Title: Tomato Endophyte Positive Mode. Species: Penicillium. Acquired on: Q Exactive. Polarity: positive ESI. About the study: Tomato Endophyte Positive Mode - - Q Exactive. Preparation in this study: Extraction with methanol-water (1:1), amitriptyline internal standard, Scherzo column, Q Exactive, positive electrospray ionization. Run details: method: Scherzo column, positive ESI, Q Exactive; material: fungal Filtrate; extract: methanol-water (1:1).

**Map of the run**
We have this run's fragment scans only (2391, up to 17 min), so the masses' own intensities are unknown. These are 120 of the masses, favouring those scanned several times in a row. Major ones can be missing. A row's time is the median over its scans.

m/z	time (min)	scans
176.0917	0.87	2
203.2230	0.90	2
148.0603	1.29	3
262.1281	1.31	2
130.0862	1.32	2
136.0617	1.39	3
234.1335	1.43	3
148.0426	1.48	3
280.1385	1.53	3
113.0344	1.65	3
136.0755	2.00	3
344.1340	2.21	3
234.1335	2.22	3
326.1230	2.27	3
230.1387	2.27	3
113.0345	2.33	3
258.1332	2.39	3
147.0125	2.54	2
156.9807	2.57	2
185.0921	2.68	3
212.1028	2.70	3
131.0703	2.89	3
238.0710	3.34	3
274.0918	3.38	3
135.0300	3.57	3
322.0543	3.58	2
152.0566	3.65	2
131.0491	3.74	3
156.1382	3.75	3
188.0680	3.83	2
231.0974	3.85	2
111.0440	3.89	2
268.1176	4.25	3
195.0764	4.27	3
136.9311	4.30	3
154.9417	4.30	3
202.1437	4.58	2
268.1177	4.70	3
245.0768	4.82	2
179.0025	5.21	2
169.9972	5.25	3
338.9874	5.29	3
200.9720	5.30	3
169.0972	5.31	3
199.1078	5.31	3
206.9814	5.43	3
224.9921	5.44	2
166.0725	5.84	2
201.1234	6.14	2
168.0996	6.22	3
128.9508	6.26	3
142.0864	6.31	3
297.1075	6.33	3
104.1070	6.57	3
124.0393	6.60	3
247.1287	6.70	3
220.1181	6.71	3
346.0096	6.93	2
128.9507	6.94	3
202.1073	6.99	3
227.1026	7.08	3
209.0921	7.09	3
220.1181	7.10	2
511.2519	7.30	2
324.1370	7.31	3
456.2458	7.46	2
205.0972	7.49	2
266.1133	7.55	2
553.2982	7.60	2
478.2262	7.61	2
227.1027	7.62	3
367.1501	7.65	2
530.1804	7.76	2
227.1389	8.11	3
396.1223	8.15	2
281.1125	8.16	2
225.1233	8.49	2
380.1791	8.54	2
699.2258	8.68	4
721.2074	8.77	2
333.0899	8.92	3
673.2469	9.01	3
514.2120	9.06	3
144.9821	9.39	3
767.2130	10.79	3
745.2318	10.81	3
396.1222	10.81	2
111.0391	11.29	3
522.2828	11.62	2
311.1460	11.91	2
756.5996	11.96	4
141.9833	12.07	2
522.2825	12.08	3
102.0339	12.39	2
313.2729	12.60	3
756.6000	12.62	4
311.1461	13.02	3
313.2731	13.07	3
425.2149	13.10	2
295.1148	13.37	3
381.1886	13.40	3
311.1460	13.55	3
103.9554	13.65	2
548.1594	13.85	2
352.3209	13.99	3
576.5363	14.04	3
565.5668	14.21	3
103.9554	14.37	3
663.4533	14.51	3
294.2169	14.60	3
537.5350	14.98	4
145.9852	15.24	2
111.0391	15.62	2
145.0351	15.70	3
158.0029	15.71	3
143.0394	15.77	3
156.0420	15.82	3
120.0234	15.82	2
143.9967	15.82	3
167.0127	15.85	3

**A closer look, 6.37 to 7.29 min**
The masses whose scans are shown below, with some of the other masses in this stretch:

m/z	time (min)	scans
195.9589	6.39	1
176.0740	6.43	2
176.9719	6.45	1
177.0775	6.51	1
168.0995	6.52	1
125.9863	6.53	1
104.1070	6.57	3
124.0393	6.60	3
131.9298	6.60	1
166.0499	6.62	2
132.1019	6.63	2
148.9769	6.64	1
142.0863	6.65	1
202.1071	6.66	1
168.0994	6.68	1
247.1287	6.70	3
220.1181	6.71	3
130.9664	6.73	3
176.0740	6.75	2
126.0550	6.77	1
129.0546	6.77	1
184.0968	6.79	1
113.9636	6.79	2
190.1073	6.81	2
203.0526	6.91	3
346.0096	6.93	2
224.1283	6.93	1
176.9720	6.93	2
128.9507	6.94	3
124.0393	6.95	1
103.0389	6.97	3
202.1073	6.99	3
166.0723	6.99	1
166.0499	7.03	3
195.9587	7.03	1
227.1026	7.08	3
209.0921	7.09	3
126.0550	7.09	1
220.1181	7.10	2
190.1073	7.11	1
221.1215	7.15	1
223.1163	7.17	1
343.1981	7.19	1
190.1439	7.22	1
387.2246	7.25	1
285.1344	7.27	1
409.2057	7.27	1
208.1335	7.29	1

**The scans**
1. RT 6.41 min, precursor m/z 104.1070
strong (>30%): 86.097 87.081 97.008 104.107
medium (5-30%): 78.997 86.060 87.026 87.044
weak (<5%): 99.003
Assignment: Mass differences fit NH3 to 87.081, H2O to 86.097. Composition C5H14NO+; not identified further. May be an in-source fragment.

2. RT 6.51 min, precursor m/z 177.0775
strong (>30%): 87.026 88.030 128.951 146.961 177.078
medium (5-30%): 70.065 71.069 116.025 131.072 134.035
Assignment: Mass differences fit CH2O2 to 131.072. [M+H]+ of C7H13NO2S; best candidate, uncertain: 2,5,5-trimethylthiazolidine-4-carboxylic acid, CC1NC(C(=O)O)C(C)(C)S1. (p = 0.60) Likely class: Carboxylic acids and derivatives. The selected precursor is its M+1 isotope peak.

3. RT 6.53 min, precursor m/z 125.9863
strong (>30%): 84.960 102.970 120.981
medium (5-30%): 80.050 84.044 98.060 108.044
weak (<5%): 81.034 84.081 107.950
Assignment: Likely calcium adduct ion: CaC3H4NO2+. (p = 0.65)

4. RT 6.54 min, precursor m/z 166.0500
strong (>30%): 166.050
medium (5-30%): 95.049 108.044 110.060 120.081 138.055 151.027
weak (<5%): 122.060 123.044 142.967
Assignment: Mass differences fit CO to 138.055, HNCO to 123.044, CO2 to 122.060. Ion C8H8NO3+, likely [M+H]+ of C8H7NO3; structure open. (p = 0.88).
Chance of each structure for C8H7NO3 [M+H]+: Coixol, COc1ccc2nc(O)oc2c1 (0.46); 5-methoxy-3H-1,3-benzoxazol-2-one, COc1ccc2oc(=O)[nH]c2c1 (0.11); not listed (0.43)

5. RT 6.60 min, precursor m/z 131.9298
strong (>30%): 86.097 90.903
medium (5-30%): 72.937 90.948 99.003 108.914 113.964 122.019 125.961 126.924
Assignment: Likely inorganic or metal-containing ion. (p = 0.80)

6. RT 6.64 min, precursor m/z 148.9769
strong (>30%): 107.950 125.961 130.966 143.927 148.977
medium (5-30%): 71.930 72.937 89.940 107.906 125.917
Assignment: Likely inorganic or metal-containing ion. (p = 0.80)

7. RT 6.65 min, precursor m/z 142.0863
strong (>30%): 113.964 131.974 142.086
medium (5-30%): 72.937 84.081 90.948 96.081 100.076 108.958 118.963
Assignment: Mass differences fit C2H2O to 100.076, CH2O2 to 96.081. Tentative composition C7H12NO2+. May be an in-source fragment.

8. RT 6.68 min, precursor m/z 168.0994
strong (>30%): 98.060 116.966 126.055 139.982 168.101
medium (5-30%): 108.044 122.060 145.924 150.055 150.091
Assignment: Composition C7H15NNaO2+; not identified further. This ion alone may not settle the call. Much of the strong signal is not assigned to this ion.

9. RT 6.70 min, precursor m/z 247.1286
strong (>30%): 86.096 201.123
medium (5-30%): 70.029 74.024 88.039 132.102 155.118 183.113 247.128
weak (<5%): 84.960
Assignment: Ion C10H19N2O5+, likely [M+H]+ of C10H18N2O5; structure open. (p = 0.98).
Chance of each structure for C10H18N2O5 [M+H]+: beta-Aspartylleucine, CC(C)CC(NC(=O)CC(N)C(=O)O)C(=O)O (0.43); Asp-Ile, CCC(C)C(NC(=O)C(N)CC(=O)O)C(=O)O (0.03); not listed (0.54)

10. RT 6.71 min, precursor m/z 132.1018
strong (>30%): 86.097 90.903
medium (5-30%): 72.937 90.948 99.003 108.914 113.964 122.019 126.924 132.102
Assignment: Mass differences fit CH2O2 to 86.097. Composition C6H14NO2+; not identified further. May be an in-source fragment. Much of the strong signal is not assigned to this ion.

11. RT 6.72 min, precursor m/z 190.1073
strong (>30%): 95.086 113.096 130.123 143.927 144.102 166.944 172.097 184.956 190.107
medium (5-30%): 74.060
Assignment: Mass differences fit H2O to 172.097, CH2O2 to 144.102. Tentative composition C8H16NO4+. (p = 0.70)

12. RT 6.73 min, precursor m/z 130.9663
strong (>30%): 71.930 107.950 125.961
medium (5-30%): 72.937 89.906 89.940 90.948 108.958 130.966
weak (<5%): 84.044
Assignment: Likely inorganic or metal-containing ion. (p = 0.80)

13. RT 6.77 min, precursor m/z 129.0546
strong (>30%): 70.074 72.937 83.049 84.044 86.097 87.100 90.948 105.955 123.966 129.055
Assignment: Mass differences fit CH2O2 to 83.049. Fragments with one fitting formula: 84.044 C4H6NO+, 83.049 C5H7O+. Formula: undetermined. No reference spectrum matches.

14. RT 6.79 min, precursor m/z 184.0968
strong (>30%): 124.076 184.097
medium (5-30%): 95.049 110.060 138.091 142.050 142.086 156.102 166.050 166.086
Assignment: Composition C9H14NO3+; not identified further. (p = 0.99)

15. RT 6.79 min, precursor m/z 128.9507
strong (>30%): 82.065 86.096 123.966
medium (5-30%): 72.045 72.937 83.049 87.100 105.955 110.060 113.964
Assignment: Formula: undetermined. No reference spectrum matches.

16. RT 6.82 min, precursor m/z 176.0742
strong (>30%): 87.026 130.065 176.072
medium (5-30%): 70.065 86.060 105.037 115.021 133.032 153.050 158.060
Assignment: [M+H]+ of C7H13NO2S; best candidate, uncertain: 2,5,5-trimethylthiazolidine-4-carboxylic acid, CC1NC(C(=O)O)C(C)(C)S1. (p = 0.63). Likely class: Carboxylic acids and derivatives.
Chance of each structure for C7H13NO2S [M+H]+: 2,5,5-trimethylthiazolidine-4-carboxylic acid, CC1NC(C(=O)O)C(C)(C)S1 (0.63); 5,6-dimethylthiomorpholine-3-carboxylic acid, CC1NC(C(=O)O)CSC1C (0.04); not listed (0.33)

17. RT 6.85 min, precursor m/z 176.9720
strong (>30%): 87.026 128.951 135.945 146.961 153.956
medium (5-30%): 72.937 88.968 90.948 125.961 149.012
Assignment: Likely inorganic or metal-containing ion. (p = 0.80)

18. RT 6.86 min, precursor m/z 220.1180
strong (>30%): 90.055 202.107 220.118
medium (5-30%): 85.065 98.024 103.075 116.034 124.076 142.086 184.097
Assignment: [M+H]+ of pantothenic acid (C9H17NO5); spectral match. CC(C)(CO)C(O)C(=O)NCCC(=O)O

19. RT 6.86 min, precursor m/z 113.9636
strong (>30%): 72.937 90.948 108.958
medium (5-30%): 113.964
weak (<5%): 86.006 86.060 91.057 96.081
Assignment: Likely iron adduct ion: FeC2H4NO+. (p = 0.97)

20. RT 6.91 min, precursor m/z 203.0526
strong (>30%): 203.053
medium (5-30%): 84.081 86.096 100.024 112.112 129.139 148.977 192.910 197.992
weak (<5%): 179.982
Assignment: Formula: undetermined. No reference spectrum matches.

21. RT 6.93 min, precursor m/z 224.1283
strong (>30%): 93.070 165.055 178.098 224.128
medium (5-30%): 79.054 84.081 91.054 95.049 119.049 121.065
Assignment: Composition C12H18NO3+; not identified further. (p = 0.97)

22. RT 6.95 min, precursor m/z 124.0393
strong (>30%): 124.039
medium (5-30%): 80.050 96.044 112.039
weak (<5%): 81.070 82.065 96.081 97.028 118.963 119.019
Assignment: Mass differences fit CO to 96.044, CO2 to 80.050. Ion C6H6NO2+, likely [M+H]+ of C6H5NO2; structure open. (p = 0.78)

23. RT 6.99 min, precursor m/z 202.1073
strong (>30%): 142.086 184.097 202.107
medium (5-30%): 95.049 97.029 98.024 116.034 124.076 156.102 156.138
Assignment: Composition C9H16NO4+; not identified further. (p = 1.00)

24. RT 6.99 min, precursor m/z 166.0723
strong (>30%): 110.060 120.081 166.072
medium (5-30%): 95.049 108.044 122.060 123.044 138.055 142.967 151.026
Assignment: Ion C6H8N5O+, likely [M+H]+ of C6H7N5O; structure open.

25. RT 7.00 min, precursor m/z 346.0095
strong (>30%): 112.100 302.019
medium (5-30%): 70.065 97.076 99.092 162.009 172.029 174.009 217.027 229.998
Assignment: Mass differences fit CO2 to 302.019. Fragments with one fitting formula: 99.092 C5H11N2+, 97.076 C5H9N2+, 70.065 C4H8N+. Formula: undetermined. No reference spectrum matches.

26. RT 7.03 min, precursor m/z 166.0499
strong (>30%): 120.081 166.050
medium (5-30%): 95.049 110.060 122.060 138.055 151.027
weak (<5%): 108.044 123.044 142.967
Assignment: Mass differences fit CO to 138.055, HNCO to 123.044, CO2 to 122.060. Ion C8H8NO3+, likely [M+H]+ of C8H7NO3; structure open. (p = 0.87).
Chance of each structure for C8H7NO3 [M+H]+: Coixol, COc1ccc2nc(O)oc2c1 (0.45); 5-methoxy-3H-1,3-benzoxazol-2-one, COc1ccc2oc(=O)[nH]c2c1 (0.11); not listed (0.44)

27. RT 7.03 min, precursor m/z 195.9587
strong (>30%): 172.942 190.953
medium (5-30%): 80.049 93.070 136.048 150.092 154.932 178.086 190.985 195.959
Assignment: Formula: undetermined. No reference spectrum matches.

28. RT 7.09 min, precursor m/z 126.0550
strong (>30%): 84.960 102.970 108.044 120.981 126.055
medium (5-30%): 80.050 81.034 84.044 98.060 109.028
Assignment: Mass differences fit NH3 to 109.028, H2O to 108.044, C2H2O to 84.044, CH2O2 to 80.050. Ion C6H8NO2+, likely [M+H]+ of C6H7NO2; structure open. Much of the strong signal is not assigned to this ion.

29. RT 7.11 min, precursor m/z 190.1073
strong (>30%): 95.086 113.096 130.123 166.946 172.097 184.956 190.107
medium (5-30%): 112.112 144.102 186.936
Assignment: Mass differences fit H2O to 172.097, CH2O2 to 144.102. Tentative composition C8H16NO4+. (p = 0.70)

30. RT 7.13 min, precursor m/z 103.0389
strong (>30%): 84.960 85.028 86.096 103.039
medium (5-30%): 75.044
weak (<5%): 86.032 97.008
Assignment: Mass differences fit H2O to 85.028. Fragments with one fitting formula: 85.028 C4H5O2+, 75.044 C3H7O2+. Formula: undetermined. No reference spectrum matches.

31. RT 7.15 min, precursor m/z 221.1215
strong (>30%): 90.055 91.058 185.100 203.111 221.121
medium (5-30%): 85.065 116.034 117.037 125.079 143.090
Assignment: Mass differences fit H2O to 203.111, 2 H2O to 185.100. Composition C9H18NO5+; not identified further. The selected precursor is its M+1 isotope peak.

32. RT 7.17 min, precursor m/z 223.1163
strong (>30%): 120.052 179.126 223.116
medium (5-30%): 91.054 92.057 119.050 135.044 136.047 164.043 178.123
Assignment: Mass differences fit CO2 to 179.126, C3H9N to 164.043. Composition C12H16NO3+; not identified further. The selected precursor is its M+1 isotope peak.

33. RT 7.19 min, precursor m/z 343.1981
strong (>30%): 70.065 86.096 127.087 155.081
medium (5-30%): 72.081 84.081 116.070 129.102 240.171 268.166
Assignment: Ion C15H27N4O5+, likely [M+H]+ of C15H26N4O5; structure open. (p = 0.99) Likely class: Polypeptides.

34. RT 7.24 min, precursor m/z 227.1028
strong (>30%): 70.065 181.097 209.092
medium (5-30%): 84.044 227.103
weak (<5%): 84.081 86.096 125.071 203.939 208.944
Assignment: Mass differences fit H2O to 209.092, CH2O2 to 181.097. Tentatively Cyclo(Pro-Glu), O=C(O)CCC1NC(=O)C2CCCN2C1=O or a related isomer (C10H14N2O4, [M+H]+). (p = 0.63) Likely class: Carboxylic acids and derivatives.

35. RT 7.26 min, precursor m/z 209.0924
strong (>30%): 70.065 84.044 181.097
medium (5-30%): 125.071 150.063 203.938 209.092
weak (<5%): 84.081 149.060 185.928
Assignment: Comes out with scan 34, and the two masses fit one molecule, C10H14N2O4, as [M+H]+ there and [M+H-H2O]+ here. The ion is then C10H13N2O3+.
Chance of each structure: Cyclo(Pro-Glu), O=C(O)CCC1NC(=O)C2CCCN2C1=O as [M+H-H2O]+ (0.50); 1,7-diazatricyclo[7.3.0.03,7]dodecane-2,6,8-trione, O=C1C2CCC(=O)N2C(=O)C2CCCN12 as [M+H]+ (0.08); not listed (0.42)

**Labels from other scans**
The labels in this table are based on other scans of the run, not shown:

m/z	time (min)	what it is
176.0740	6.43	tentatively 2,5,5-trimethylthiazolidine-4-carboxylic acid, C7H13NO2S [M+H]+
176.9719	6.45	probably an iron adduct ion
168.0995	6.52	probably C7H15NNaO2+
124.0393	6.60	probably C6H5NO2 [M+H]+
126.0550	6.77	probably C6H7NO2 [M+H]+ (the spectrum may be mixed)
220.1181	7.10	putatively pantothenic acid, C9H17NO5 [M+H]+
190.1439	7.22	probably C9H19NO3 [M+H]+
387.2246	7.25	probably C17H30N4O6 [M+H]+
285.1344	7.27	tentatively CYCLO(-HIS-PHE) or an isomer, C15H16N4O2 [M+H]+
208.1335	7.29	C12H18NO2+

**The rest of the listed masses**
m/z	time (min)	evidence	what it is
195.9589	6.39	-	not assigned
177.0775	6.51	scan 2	perhaps an isotope peak of C7H14NO2S+
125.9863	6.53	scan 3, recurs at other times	probably a calcium adduct ion (perhaps background, or a peak's tail)
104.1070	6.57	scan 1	probably C5H14NO+
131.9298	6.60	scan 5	probably an inorganic or metal-containing ion
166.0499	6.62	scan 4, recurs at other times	probably C8H7NO3 [M+H]+ (perhaps background, or a peak's tail)
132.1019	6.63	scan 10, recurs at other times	probably C6H14NO2+ (the spectrum may be mixed) (perhaps background, or a peak's tail)
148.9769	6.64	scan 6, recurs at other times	probably an inorganic or metal-containing ion (perhaps background, or a peak's tail)
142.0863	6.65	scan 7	tentatively C7H12NO2+
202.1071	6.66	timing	probably [M+H-H2O]+ of the molecule that gives 220.1181 (putatively pantothenic acid)
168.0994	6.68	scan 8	probably C7H15NNaO2+ (the spectrum may be mixed)
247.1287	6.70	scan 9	probably C10H18N2O5 [M+H]+
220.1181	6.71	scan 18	putatively pantothenic acid, C9H17NO5 [M+H]+
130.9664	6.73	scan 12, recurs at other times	probably an inorganic or metal-containing ion (perhaps background, or a peak's tail)
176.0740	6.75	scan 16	tentatively 2,5,5-trimethylthiazolidine-4-carboxylic acid, C7H13NO2S [M+H]+
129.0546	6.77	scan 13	not assigned
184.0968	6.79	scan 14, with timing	probably [M+H-2H2O]+ of the molecule that gives 220.1181 (putatively pantothenic acid)
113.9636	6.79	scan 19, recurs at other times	probably an iron adduct ion (perhaps background, or a peak's tail)
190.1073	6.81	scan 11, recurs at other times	tentatively C8H16NO4+ (perhaps background, or a peak's tail)
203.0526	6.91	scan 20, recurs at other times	not assigned (perhaps background, or a peak's tail)
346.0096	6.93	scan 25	not assigned
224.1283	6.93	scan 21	C12H18NO3+
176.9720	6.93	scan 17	probably an inorganic or metal-containing ion
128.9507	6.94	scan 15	not assigned
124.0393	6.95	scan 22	probably C6H5NO2 [M+H]+
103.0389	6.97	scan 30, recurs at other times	not assigned (perhaps background, or a peak's tail)
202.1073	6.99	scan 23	C9H16NO4+
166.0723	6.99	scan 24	probably C6H7N5O [M+H]+
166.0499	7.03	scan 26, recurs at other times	probably C8H7NO3 [M+H]+ (perhaps background, or a peak's tail)
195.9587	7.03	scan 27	not assigned
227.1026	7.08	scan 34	tentatively Cyclo(Pro-Glu) or an isomer, C10H14N2O4 [M+H]+
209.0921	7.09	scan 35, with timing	probably [M+H-H2O]+ of the molecule that gives 227.1026 (tentatively Cyclo(Pro-Glu) or an isomer)
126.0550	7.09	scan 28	probably C6H7NO2 [M+H]+ (the spectrum may be mixed)
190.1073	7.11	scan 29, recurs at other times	tentatively C8H16NO4+ (perhaps background, or a peak's tail)
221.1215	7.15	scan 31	perhaps an isotope peak of C9H18NO5+
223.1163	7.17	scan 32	perhaps an isotope peak of C12H16NO3+
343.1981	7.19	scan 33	probably C15H26N4O5 [M+H]+
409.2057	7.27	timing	probably [M+Na]+ of the molecule that gives 387.2246 (C17H30N4O6)

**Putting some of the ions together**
- At 6.71 min, 3 masses probably come from one molecule, putatively pantothenic acid (C9H17NO5): 220.1181 [M+H]+, 202.1071 [M+H-H2O]+ and 184.0968 [M+H-2H2O]+.
- At 7.08 min, 2 masses probably come from one molecule, tentatively Cyclo(Pro-Glu) or an isomer (C10H14N2O4): 227.1026 [M+H]+ and 209.0921 [M+H-H2O]+.
- At 7.25 min, 2 masses probably come from one molecule, C17H30N4O6: 387.2246 [M+H]+ and 409.2057 [M+Na]+.